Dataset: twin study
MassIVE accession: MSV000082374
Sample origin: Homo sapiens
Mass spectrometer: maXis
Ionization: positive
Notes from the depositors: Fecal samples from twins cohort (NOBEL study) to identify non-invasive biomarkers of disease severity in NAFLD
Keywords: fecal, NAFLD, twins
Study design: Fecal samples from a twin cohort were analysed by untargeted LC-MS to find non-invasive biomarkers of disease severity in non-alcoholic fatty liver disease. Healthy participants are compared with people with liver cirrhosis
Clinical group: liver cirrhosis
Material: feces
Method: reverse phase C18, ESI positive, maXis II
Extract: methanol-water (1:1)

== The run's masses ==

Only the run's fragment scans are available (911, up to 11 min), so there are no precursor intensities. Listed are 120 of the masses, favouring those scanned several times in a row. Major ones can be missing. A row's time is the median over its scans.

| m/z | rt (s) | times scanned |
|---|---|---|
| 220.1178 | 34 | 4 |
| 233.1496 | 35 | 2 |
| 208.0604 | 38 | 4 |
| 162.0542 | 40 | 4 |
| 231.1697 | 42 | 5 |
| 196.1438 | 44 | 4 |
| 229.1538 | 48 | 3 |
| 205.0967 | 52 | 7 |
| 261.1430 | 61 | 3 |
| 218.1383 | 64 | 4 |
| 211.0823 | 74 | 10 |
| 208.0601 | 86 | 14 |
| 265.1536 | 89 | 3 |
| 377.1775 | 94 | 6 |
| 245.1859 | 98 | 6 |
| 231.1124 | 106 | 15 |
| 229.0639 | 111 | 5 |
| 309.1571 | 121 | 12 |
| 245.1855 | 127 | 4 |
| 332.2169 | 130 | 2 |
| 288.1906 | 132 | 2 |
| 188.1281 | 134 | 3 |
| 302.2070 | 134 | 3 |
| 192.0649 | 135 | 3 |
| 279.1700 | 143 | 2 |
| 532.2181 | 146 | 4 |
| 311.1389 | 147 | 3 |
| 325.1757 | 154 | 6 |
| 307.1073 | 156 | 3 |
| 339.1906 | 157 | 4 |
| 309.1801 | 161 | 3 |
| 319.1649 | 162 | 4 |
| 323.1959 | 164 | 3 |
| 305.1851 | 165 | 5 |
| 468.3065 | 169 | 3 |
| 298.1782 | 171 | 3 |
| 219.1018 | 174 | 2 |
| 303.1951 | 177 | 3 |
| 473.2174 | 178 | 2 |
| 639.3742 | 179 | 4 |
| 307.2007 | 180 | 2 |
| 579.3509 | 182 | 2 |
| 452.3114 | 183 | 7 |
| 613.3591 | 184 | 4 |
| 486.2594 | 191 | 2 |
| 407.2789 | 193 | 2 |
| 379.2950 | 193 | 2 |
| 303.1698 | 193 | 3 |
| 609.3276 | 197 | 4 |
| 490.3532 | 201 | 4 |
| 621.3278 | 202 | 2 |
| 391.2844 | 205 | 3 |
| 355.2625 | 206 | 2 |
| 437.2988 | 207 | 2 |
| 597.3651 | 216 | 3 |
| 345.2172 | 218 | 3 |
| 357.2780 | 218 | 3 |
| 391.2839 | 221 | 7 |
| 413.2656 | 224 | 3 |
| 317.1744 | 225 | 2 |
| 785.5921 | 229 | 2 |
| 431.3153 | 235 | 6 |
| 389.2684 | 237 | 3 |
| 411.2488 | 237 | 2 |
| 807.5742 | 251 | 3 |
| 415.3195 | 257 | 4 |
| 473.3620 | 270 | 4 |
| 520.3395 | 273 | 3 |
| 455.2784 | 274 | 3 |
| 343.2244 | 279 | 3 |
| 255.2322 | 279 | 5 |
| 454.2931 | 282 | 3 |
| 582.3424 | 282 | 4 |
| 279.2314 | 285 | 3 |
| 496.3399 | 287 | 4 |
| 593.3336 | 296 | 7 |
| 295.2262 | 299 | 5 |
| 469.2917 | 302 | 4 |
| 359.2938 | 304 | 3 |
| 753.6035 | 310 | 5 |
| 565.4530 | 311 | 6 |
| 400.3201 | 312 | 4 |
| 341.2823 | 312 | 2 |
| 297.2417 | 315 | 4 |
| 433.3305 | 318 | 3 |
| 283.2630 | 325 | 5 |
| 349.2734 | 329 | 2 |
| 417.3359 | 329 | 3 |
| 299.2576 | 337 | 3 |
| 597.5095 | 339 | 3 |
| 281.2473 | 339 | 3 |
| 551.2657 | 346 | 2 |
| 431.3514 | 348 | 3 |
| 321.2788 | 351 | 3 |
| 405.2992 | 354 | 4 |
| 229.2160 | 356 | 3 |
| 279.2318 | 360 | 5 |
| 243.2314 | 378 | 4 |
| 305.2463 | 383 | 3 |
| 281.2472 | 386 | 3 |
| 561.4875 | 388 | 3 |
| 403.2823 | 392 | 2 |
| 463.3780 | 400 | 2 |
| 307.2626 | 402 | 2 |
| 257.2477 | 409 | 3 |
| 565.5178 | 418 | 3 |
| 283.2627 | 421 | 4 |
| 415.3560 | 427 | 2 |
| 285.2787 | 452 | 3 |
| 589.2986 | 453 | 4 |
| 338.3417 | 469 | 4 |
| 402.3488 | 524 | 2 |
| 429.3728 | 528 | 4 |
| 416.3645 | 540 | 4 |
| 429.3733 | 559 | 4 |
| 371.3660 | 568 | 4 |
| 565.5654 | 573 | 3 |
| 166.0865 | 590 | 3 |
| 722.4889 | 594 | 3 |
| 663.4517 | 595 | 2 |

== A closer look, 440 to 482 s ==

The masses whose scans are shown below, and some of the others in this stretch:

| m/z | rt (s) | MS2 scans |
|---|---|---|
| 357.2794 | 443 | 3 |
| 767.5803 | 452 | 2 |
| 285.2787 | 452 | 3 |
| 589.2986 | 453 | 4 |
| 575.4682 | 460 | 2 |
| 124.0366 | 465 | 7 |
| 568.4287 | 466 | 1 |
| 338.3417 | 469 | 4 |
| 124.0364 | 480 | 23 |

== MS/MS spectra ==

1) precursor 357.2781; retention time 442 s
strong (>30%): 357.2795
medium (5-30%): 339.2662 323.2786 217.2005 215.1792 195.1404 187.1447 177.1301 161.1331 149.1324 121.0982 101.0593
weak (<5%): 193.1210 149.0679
Precursor loses H2O to 339.2662. Low-mass fragments fit 149.1324 C11H17+, 101.0593 C5H9O2+.

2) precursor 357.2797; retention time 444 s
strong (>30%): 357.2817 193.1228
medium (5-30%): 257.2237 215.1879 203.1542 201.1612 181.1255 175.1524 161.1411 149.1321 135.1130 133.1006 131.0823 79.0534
Low-mass fragments fit 149.1321 C11H17+, 133.1006 C10H13+, 79.0534 C6H7+.

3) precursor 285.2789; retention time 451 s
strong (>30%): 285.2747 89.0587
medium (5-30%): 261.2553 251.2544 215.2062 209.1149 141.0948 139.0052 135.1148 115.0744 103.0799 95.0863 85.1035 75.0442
Low-mass fragments fit 89.0587 C4H9O2+, 75.0442 C3H7O2+. Possible markers: 89.0587 (polyethylene glycol unit).

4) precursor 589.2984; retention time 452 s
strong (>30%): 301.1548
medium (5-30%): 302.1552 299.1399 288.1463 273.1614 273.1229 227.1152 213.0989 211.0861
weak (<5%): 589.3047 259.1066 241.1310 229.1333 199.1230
Ion formula probably C33H41N4O6+. Confidence 0.64.
Assigned peaks: m/z 199.1230 C13H15N2+; m/z 211.0861 C13H11N2O+; m/z 273.1229 C15H17N2O3+; m/z 273.1614 C21H21+; m/z 288.1463 C16H20N2O3+•; m/z 301.1548 C20H19N3+•; m/z 589.3047 C33H41N4O6+ precursor

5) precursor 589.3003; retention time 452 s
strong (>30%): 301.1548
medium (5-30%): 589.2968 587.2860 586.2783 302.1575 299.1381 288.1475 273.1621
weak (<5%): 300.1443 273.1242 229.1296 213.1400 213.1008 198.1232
Likely formula C33H40N4O6 ([M+H]+, ion C33H41N4O6+). Confidence 0.74.
Assigned peaks: m/z 213.1008 C13H13N2O+; m/z 273.1621 C21H21+; m/z 288.1475 C19H18N3+; m/z 299.1381 C17H19N2O3+; m/z 301.1548 C20H19N3+•; m/z 589.2968 C33H41N4O6+ precursor
Possible structures for C33H40N4O6 [M+H]+ (probability): CCC1=C(C)C(=Cc2[nH]c(Cc3[nH]c(C=C4NC(=O)C(CC)=C4C)c(C)c3CCC(=O)O)c(CCC(=O)O)c2C)NC1=O (0.25); CCC1=C(C)C(=Cc2[nH]c(Cc3[nH]c(C=C4NC(=O)C(C)=C4CC)c(C)c3CCC(=O)O)c(CCC(=O)O)c2C)NC1=O (0.20); CCC1=C(C)C(=O)N=C1Cc1[nH]c(Cc2[nH]c(CC3=NC(=O)C(C)=C3CC)c(C)c2CCC(=O)O)c(CCC(=O)O)c1C (0.06); CCC1=C(C)C(=O)NC1=Cc1[nH]c(Cc2[nH]c(CC3=NC(=O)C(C)=C3CC)c(CCC(=O)O)c2C)c(C)c1CCC(=O)O (0.04); not listed (0.45)

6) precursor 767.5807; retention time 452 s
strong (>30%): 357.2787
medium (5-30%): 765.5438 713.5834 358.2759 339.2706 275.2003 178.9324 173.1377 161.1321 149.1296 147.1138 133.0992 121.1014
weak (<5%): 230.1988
Likely formula C48H78O7 ([M+H]+, ion C48H79O7+). Confidence 0.74. Class: Steroids and steroid derivatives.
Assigned peaks: m/z 121.1014 C9H13+; m/z 161.1321 C12H17+; m/z 275.2003 C18H27O2+; m/z 357.2787 C24H37O2+
Possible structures for C48H78O7 [M+H]+ (probability): CC(CCC(=O)OC1CCC2(C)C(C1)CC(O)C1C2CCC2(C)C(C(C)CCC(=O)O)CCC12)C1CCC2C3C(O)CC4CC(O)CCC4(C)C3CCC12C (0.10); not listed (0.90)

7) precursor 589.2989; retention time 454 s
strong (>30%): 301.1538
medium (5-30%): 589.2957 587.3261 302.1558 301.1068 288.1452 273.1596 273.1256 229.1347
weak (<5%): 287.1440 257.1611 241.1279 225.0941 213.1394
Likely formula C33H40N4O6 ([M+H]+, ion C33H41N4O6+). Confidence 0.74. Class: Tetrapyrroles and derivatives. A better scan would help confirm this.
Assigned peaks: m/z 241.1279 C10H17N4O3+; m/z 273.1256 C20H17O+; m/z 273.1596 C16H21N2O2+; m/z 288.1452 C16H20N2O3+•; m/z 301.1538 C17H21N2O3+; m/z 589.2957 C33H41N4O6+ precursor
Possible structures for C33H40N4O6 [M+H]+ (probability): CCC1=C(C)C(=Cc2[nH]c(Cc3[nH]c(C=C4NC(=O)C(C)=C4CC)c(C)c3CCC(=O)O)c(CCC(=O)O)c2C)NC1=O (0.24); C=c1c(CC)c(O)[nH]c1=Cc1[nH]c(Cc2[nH]c(C=c3[nH]c(O)c(C)c3=CC)c(C)c2CCC(=O)O)c(CCC(=O)O)c1C (0.05); CC=c1c(C)c(O)[nH]c1=Cc1[nH]c(Cc2[nH]c(C=c3[nH]c(O)c(C)c3=CC)c(CCC(=O)O)c2C)c(C)c1CCC(=O)O (0.04); CCC1=C(C)C(=O)NC1=Cc1[nH]c(Cc2[nH]c(C=C3NC(=O)C(C)=C3CC)c(C)c2CCC(=O)O)c(CCC(=O)O)c1C (0.03); not listed (0.64)

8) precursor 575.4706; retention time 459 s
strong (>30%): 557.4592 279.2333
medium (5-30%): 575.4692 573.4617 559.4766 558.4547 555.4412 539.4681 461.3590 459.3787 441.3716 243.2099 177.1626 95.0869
Precursor loses H2O to 557.4592.

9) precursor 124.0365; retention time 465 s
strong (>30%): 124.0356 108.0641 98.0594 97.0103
Ion formula probably C4H7NNaO2+. A better scan would help confirm this.

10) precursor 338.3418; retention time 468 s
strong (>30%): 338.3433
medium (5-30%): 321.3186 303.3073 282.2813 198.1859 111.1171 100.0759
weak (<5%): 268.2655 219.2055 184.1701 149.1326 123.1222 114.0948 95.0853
Low-mass fragments fit 111.1171 C8H15+, 100.0759 C5H10NO+, 95.0853 C7H11+.

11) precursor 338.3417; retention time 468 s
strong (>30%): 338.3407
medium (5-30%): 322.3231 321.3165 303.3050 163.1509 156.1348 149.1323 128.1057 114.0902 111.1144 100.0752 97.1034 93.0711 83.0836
Ion formula C22H44NO+; adduct and structure open.

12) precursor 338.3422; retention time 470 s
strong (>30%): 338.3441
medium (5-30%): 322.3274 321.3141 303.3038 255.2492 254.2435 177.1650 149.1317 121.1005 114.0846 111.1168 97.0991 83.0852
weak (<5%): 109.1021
Ranked ion formulas (unconfirmed): C22H44NO+, score 0.64. The first would be C22H43NO as [M+H]+. If C22H44NO+: assigned product ions: 321.3141 C22H41O+, 303.3038 C22H39+, 149.1317 C11H17+, 121.1005 C9H13+, 111.1168 C8H15+, 83.0852 C6H11+. Precursor loses NH3 to 321.3141, H2O + NH3 to 303.3038.

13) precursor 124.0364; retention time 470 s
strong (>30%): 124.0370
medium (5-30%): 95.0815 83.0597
Ion formula probably C4H7NNaO2+. A better scan would help confirm this.

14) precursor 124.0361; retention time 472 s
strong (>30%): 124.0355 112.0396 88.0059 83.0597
Ion formula probably C4H7NNaO2+. A better scan would help confirm this.

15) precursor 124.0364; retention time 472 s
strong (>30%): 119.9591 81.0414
Ion formula probably C4H7NNaO2+. A better scan would help confirm this.

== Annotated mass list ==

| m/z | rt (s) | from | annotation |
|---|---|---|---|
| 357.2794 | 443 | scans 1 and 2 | not assigned |
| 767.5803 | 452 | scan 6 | probably C48H78O7 [M+H]+ |
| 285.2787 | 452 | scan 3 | not assigned |
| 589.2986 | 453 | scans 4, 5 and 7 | probably C33H40N4O6 [M+H]+ |
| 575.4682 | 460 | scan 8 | not assigned |
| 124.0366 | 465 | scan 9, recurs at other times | tentatively C4H7NNaO2+ (perhaps background, or a peak's tail) |
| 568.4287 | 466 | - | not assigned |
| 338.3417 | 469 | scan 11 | probably C22H44NO+ |
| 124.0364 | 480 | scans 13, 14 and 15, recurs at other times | tentatively C4H7NNaO2+ (perhaps background, or a peak's tail) |